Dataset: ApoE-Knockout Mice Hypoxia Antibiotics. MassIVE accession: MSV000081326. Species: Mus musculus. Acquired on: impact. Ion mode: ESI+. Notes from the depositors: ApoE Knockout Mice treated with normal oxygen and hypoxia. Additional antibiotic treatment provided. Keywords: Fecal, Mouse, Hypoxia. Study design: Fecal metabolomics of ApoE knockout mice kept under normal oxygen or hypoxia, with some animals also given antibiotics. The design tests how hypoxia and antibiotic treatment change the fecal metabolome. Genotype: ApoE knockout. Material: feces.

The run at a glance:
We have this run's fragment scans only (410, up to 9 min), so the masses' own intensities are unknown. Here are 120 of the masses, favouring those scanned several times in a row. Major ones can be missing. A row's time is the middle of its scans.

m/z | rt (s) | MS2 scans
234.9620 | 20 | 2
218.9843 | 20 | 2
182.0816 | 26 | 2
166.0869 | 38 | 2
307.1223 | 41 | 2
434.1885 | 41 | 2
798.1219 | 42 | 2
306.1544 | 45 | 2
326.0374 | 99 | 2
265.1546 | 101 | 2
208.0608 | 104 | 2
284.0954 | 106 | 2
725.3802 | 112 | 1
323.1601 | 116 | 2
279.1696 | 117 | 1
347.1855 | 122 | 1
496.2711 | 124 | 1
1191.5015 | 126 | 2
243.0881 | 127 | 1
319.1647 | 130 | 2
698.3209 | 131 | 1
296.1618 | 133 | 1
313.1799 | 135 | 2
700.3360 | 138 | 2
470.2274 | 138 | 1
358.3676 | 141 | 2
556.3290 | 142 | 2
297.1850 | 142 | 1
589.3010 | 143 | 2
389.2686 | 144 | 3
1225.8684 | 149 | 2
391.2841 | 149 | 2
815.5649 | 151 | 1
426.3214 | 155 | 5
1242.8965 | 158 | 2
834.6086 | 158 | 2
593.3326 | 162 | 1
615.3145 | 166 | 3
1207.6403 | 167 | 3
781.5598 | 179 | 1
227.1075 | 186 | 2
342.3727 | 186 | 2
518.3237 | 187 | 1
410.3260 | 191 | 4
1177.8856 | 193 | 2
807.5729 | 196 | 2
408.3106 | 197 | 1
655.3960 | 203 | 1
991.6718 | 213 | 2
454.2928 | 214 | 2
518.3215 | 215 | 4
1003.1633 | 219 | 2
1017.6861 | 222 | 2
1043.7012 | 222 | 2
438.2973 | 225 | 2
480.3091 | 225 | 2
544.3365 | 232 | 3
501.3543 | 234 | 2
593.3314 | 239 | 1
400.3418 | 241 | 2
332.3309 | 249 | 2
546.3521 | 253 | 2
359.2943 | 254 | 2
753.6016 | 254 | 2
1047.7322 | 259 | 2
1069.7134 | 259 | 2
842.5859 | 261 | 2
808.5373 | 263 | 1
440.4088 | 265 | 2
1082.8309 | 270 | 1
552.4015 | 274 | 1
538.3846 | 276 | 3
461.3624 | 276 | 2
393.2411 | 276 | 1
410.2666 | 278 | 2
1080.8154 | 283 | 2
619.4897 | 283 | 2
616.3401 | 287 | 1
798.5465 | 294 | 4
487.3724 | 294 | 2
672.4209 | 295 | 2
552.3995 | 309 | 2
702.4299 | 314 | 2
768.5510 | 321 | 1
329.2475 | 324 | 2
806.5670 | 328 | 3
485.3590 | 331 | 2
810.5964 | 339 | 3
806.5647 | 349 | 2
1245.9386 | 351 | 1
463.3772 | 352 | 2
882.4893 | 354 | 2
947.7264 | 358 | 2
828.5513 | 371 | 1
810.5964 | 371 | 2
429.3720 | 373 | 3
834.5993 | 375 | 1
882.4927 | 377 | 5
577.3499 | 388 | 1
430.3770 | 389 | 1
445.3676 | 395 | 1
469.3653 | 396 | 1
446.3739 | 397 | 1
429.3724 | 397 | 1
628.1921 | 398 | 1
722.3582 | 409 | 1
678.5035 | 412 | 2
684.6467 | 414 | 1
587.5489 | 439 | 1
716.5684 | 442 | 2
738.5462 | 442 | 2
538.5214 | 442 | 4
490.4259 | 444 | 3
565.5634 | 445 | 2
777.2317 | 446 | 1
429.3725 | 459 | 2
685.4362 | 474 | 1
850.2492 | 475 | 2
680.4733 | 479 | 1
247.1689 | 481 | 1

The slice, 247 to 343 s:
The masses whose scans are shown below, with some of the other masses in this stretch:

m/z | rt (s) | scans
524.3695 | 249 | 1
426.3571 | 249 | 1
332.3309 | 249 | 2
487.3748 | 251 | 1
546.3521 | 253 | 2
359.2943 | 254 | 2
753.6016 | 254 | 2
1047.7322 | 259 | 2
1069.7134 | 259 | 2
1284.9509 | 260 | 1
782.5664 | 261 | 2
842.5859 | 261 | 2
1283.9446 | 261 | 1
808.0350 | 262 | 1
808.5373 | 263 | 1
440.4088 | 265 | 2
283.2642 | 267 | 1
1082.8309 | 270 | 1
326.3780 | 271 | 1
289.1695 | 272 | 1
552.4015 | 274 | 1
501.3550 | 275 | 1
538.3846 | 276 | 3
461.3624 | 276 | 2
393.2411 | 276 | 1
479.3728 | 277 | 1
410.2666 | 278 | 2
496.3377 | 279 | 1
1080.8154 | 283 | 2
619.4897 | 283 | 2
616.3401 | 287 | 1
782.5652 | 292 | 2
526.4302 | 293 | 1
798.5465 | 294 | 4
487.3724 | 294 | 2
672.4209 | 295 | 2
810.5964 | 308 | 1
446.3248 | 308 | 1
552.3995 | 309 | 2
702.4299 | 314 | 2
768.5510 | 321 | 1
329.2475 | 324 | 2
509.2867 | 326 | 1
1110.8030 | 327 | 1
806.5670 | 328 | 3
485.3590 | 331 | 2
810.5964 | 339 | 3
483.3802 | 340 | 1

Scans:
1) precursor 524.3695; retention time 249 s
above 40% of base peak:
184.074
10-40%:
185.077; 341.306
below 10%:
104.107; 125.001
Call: lysophosphatidylcholine; LPC 18:0; C26H54NO7P; [M+H]+. Branching and the place of the chain on the backbone are not determined.
Fragment ions:
- m/z 104.107 C5H14NO+
- m/z 125.001 C2H6O4P+
- m/z 184.074 C5H15NO4P+
- m/z 341.306 C21H41O3+ loss of C5H14NO4P

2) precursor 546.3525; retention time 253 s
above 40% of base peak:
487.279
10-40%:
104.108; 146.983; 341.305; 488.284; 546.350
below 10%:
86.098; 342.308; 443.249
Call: Comes out with scan 1, and the two masses fit one molecule, C26H54NO7P, as [M+H]+ there and [M+Na]+ here. [M+Na]+ of C26H54NO7P. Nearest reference: LPC 18:0; the fit is partial. Branching and the place of the chain on the backbone are not determined.
Fragment ions:
- m/z 104.108 C5H14NO+
- m/z 146.983 C2H5NaO4P+
- m/z 341.305 C21H41O3+
- m/z 487.279 C23H45NaO7P+ loss of C3H9N
- m/z 546.350 C26H54NNaO7P+ precursor

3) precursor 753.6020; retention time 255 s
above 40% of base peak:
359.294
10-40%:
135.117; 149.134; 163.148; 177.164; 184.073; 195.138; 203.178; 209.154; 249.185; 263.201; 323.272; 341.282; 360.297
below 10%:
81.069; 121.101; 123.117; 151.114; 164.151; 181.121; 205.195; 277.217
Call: The ion is C48H81O6+. (p = 1.00). Likely class: Steroids and steroid derivatives.
Fragment ions:
- m/z 121.101 C9H13+
- m/z 123.117 C9H15+
- m/z 135.117 C10H15+
- m/z 163.148 C12H19+
- m/z 177.164 C13H21+
- m/z 195.138 C12H19O2+
- m/z 205.195 C15H25+
- m/z 209.154 C13H21O2+
- m/z 249.185 C16H25O2+
- m/z 263.201 C17H27O2+
- m/z 277.217 C18H29O2+
- m/z 323.272 C24H35+
- m/z 359.294 C24H39O2+

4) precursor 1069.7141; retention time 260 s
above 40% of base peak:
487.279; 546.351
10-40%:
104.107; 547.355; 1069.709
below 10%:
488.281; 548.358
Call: The ion is C52H108N2NaO14P2+. Some main peaks are unassigned, so the spectrum may be mixed.

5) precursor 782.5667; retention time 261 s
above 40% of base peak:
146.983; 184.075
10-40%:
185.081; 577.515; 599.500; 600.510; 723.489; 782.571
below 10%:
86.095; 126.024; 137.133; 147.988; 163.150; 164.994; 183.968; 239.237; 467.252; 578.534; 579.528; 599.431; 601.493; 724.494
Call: The ion is C42H82NNaO8P+.

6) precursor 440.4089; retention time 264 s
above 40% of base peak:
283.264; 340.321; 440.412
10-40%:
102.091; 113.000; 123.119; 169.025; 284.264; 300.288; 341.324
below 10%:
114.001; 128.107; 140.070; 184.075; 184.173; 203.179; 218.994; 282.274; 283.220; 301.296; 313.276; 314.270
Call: Ion C27H54NO3+, likely [M+H]+ of C27H53NO3; structure open. (p = 0.91). Likely class: Fatty Acyls.
Ranked candidates for C27H53NO3 [M+H]+:
- 0.21 CCCCCCCCCCCCCCCC(=O)OCCN1C(C)(C)CC(O)CC1(C)C (in silico)
- 0.79 other
Fragment ions:
- m/z 102.091 C5H12NO+
- m/z 128.107 C7H14NO+
- m/z 140.070 C7H10NO2+
- m/z 203.179 C15H23+
- m/z 283.264 C18H35O2+ loss of C9H19NO
- m/z 300.288 C18H38NO2+ loss of C9H16O
- m/z 314.270 C18H36NO3+ loss of C9H18
- m/z 340.321 C21H42NO2+ loss of C6H12O
- m/z 440.412 C27H54NO3+ precursor

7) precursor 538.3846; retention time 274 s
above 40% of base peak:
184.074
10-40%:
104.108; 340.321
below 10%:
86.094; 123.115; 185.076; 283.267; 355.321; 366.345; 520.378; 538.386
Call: Lipid: LPC 19:0 (C27H56NO7P, [M+H]+).
Fragment ions:
- m/z 184.074 C5H15NO4P+
- m/z 340.321 C21H42NO2+ loss of C6H15O5P
- m/z 355.321 C22H43O3+ loss of C5H14NO4P
- m/z 520.378 C27H55NO6P+ loss of H2O
- m/z 538.386 C27H57NO7P+ precursor

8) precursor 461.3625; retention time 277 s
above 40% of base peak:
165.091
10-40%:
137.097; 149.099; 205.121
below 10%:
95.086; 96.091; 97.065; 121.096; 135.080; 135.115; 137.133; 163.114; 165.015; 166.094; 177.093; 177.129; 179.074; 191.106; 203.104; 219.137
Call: Ion C29H49O4+, likely [M+H]+ of C29H48O4; structure open. (p = 0.80).
Ranked candidates for C29H48O4 [M+H]+:
- 0.47 13'-carboxy-alpha-tocopherol, Cc1c(C)c2c(c(C)c1O)CCC(C)(CCCC(C)CCCC(C)CCCC(C)C(=O)O)O2
- 0.05 Cc1c(O)cc2c(c1C)OC(C)(CCCC(C)C(CCC(C)CCCC(C)C)C(=O)O)CC2
- 0.48 other
Fragment ions:
- m/z 95.086 C7H11+
- m/z 97.065 C6H9O+
- m/z 135.080 C9H11O+
- m/z 137.097 C9H13O+
- m/z 137.133 C10H17+
- m/z 165.091 C10H13O2+
- m/z 191.106 C12H15O2+
- m/z 219.137 C14H19O2+

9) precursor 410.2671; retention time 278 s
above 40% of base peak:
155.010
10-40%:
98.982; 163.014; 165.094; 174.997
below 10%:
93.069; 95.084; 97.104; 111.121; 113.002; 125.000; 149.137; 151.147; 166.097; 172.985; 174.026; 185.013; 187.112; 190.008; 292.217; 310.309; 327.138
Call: Ion formula probably C19H41NO6P+. (p = 0.81).
Fragment ions:
- m/z 93.069 C7H9+
- m/z 125.000 C2H6O4P+
- m/z 155.010 C3H8O5P+
- m/z 187.112 C13H15O+

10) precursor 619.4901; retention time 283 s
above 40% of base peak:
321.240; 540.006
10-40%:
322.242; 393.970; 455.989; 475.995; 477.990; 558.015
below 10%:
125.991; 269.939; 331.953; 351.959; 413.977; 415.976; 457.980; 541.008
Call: The ion is C36H68NaO6+. Some main peaks are unassigned, so the spectrum may be mixed.

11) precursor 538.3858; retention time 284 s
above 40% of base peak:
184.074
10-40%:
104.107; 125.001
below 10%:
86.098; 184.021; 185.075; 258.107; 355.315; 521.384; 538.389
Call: Lipid: LPC 19:0 (C27H56NO7P, [M+H]+).
Fragment ions:
- m/z 104.107 C5H14NO+
- m/z 125.001 C2H6O4P+
- m/z 184.074 C5H15NO4P+
- m/z 538.389 C27H57NO7P+ precursor

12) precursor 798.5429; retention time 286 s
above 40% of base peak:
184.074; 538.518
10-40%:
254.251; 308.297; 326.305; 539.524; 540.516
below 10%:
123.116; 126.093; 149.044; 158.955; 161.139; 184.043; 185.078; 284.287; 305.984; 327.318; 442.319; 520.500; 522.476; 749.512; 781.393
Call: Fragments with one fitting formula: 161.139 C6H17N4O+, 123.116 C9H15+. Formula: undetermined. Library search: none.

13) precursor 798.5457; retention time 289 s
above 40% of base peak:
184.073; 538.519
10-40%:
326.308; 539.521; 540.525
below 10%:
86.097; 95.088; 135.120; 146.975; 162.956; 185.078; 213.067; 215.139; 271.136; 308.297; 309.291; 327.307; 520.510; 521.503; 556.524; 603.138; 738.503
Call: A weak lead: PI-Cer 34:0;O3, C40H80NO12P, [M+H]+. A better scan would help confirm this. (p = 0.58).
Fragment ions:
- m/z 86.097 C5H12N+
- m/z 184.073 C5H15NO4P+
- m/z 213.067 C10H14O3P+
- m/z 308.297 C20H38NO+
- m/z 327.307 C24H39+
- m/z 520.510 C34H66NO2+
- m/z 538.519 C34H68NO3+

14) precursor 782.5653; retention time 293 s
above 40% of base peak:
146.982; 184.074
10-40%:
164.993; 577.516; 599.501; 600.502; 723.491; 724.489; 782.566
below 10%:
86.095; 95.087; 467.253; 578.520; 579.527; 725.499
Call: The ion is C42H82NNaO8P+. (p = 1.00). Likely class: Glycerophospholipids.
Fragment ions:
- m/z 146.982 C2H5NaO4P+
- m/z 164.993 C2H7NaO5P+
- m/z 467.253 C23H41NaO6P+
- m/z 577.516 C35H70NaO4+
- m/z 723.491 C39H73NaO8P+ loss of C3H9N
- m/z 724.489 C38H72NNaO8P+ loss of C4H10
- m/z 782.566 C42H82NNaO8P+ precursor

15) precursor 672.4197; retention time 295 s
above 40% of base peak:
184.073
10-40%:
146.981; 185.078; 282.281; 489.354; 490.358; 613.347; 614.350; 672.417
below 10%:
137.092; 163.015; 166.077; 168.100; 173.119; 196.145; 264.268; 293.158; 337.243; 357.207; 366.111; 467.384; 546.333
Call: Ion formula probably C33H64NNaO9P+. (p = 0.76). Likely class: Glycerophospholipids.
Fragment ions:
- m/z 146.981 C2H5NaO4P+
- m/z 168.100 C7H15NNaO2+
- m/z 282.281 C18H36NO+
- m/z 357.207 C22H29O4+
- m/z 489.354 C28H50NaO5+ loss of C5H14NO4P
- m/z 613.347 C30H55NaO9P+ loss of C3H9N
- m/z 672.417 C33H64NNaO9P+ precursor

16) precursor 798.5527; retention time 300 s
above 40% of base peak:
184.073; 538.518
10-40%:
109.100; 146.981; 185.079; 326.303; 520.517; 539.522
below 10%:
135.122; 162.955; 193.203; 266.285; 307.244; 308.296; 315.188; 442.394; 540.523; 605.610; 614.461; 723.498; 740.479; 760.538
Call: A weak lead: PI-Cer 34:0;O3, C40H80NO12P, [M+H]+. A better scan would help confirm this. (p = 0.55).
Fragment ions:
- m/z 184.073 C5H15NO4P+
- m/z 266.285 C18H36N+
- m/z 308.296 C20H38NO+
- m/z 538.518 C34H68NO3+
- m/z 614.461 C34H64NO8+
- m/z 760.538 C37H79NO12P+ loss of C3H2

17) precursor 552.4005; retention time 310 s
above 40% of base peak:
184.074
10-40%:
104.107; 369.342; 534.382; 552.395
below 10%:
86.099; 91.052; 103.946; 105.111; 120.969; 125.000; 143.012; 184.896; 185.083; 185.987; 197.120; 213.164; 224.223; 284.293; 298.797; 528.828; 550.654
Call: Fragments are those of a lysophosphatidylcholine. Mass fits LPC 20:0, C28H58NO7P, as [M+H]+.
Fragment ions:
- m/z 104.107 C5H14NO+
- m/z 120.969 C2H2O4P+
- m/z 125.000 C2H6O4P+
- m/z 184.074 C5H15NO4P+
- m/z 213.164 C16H21+

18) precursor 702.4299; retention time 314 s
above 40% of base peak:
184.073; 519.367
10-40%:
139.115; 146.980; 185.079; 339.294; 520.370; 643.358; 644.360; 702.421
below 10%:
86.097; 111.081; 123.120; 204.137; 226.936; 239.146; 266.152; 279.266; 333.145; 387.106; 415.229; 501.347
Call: The ion is C34H66NNaO10P+. (p = 0.97). Likely class: Glycerophospholipids.
Fragment ions:
- m/z 86.097 C5H12N+
- m/z 111.081 C7H11O+
- m/z 146.980 C3HNO6+•
- m/z 204.137 C11H19NNaO+
- m/z 279.266 C17H36NaO+
- m/z 501.347 C31H50O3P+
- m/z 643.358 C31H57NaO10P+ loss of C3H9N

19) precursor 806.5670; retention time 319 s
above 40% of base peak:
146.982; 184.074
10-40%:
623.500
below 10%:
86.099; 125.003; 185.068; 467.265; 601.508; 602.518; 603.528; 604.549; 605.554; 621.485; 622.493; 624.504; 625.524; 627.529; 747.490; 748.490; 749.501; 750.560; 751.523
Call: Ion C46H81NO8P+, likely [M+H]+ of C46H80NO8P; structure open. (p = 0.84). Likely class: Glycerophospholipids.
Fragment ions:
- m/z 184.074 C5H15NO4P+
- m/z 623.500 C34H72O7P+ loss of C12H9NO
- m/z 748.490 C42H71NO8P+ loss of C4H10

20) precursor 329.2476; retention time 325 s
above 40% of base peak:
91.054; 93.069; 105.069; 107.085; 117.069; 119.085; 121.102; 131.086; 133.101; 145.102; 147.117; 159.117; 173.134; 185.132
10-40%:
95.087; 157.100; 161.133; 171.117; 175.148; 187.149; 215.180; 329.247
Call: [M+H]+ of C22H32O2. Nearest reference: FA 22:6; the fit is partial. Compound class: fatty acid.
Fragment ions:
- m/z 91.054 C7H7+
- m/z 93.069 C7H9+
- m/z 105.069 C8H9+
- m/z 117.069 C9H9+
- m/z 119.085 C9H11+
- m/z 121.102 C9H13+
- m/z 131.086 C10H11+ loss of C12H22O2
- m/z 133.101 C10H13+ loss of C12H20O2
- m/z 145.102 C11H13+ loss of C11H20O2
- m/z 147.117 C11H15+ loss of C11H18O2
- m/z 159.117 C12H15+ loss of C10H18O2
- m/z 161.133 C12H17+ loss of C10H16O2
- m/z 171.117 C13H15+ loss of C9H18O2
- m/z 175.148 C13H19+ loss of C9H14O2
- m/z 185.132 C14H17+ loss of C8H16O2
- m/z 187.149 C14H19+ loss of C8H14O2
- m/z 215.180 C16H23+ loss of C6H10O2
- m/z 329.247 C22H33O2+ precursor

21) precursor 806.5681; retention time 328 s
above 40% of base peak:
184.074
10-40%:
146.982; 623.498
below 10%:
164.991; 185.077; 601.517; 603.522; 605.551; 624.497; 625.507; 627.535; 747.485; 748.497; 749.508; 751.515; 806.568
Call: Ion C46H81NO8P+, likely [M+H]+ of C46H80NO8P; structure open. (p = 0.91). Likely class: Glycerophospholipids.
Fragment ions:
- m/z 184.074 C5H15NO4P+
- m/z 601.517 C39H69O4+
- m/z 605.551 C39H73O4+
- m/z 627.535 C41H71O4+ loss of C5H10NO4P
- m/z 749.508 C43H74O8P+ loss of C3H7N
- m/z 806.568 C46H81NO8P+ precursor

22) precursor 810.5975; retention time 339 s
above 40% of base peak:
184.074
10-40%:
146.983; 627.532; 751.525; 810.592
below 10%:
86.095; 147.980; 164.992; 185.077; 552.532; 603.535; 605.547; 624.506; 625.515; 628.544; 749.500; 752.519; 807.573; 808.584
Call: Ion C46H85NO8P+, likely [M+H]+ of C46H84NO8P; structure open. (p = 0.90). Likely class: Glycerophospholipids. A better scan would help confirm this.
Fragment ions:
- m/z 147.980 C3H3NO4P+
- m/z 184.074 C5H15NO4P+
- m/z 552.532 C35H70NO3+
- m/z 603.535 C39H71O4+
- m/z 625.515 C34H74O7P+ loss of C12H11NO
- m/z 627.532 C41H71O4+ loss of C5H14NO4P
- m/z 751.525 C43H76O8P+ loss of C3H9N
- m/z 752.519 C42H75NO8P+ loss of C4H10

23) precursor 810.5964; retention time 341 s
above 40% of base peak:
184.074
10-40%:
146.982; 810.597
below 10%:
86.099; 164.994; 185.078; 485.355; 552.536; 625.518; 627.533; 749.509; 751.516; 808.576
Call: Ion C46H85NO8P+, likely [M+H]+ of C46H84NO8P; structure open. (p = 0.91). Likely class: Glycerophospholipids. A better scan would help confirm this.
Fragment ions:
- m/z 184.074 C5H15NO4P+
- m/z 552.536 C35H70NO3+
- m/z 627.533 C41H71O4+ loss of C5H14NO4P
- m/z 810.597 C46H85NO8P+ precursor

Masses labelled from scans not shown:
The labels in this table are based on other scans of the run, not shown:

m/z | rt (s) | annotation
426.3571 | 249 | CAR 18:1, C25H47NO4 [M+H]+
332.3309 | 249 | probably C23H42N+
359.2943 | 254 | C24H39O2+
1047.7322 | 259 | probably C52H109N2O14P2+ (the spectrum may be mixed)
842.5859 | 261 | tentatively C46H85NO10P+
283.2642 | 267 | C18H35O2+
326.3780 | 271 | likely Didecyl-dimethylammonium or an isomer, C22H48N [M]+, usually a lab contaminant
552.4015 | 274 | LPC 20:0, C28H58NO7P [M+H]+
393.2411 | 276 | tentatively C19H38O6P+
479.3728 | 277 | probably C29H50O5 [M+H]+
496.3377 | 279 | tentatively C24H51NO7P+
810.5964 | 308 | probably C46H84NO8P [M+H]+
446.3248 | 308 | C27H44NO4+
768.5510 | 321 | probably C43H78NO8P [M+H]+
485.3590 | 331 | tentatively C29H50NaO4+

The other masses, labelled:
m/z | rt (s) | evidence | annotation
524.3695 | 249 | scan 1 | LPC 18:0, C26H54NO7P [M+H]+
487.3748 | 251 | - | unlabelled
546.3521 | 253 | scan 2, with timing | probably [M+Na]+ of the molecule that gives 524.3695 (LPC 18:0)
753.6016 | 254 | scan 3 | C48H81O6+
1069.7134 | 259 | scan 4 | probably C52H108N2NaO14P2+ (the spectrum may be mixed)
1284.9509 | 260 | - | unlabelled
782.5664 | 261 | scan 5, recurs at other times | probably C42H82NNaO8P+ (perhaps background, or a peak's tail)
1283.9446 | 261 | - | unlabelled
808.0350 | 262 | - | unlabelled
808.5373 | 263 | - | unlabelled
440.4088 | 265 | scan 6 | probably C27H53NO3 [M+H]+
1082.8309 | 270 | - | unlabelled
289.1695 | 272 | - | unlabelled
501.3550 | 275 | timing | probably [M+Na]+ of the molecule that gives 479.3728 (C29H50O5)
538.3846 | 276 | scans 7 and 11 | LPC 19:0, C27H56NO7P [M+H]+
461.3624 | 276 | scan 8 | probably C29H48O4 [M+H]+
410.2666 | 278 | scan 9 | tentatively C19H41NO6P+
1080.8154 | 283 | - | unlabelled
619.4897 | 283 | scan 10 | probably C36H68NaO6+ (the spectrum may be mixed)
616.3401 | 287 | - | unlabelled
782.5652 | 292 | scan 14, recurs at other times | C42H82NNaO8P+ (perhaps background, or a peak's tail)
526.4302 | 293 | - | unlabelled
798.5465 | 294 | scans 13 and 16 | tentatively PI-Cer 34:0;O3, C40H80NO12P [M+H]+
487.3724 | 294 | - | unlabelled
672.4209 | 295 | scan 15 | tentatively C33H64NNaO9P+
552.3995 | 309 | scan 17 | LPC 20:0, C28H58NO7P [M+H]+
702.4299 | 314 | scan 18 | C34H66NNaO10P+
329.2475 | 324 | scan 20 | tentatively FA 22:6 or an isomer, C22H32O2 [M+H]+
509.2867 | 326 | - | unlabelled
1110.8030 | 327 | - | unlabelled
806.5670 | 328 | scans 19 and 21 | probably C46H80NO8P [M+H]+
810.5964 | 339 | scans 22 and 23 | probably C46H84NO8P [M+H]+
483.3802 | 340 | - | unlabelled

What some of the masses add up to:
- At 249 s, 2 masses probably come from one molecule, LPC 18:0 (C26H54NO7P): 524.3695 [M+H]+ and 546.3521 [M+Na]+.
- At 277 s, 2 masses probably come from one molecule, C29H50O5: 479.3728 [M+H]+ and 501.3550 [M+Na]+.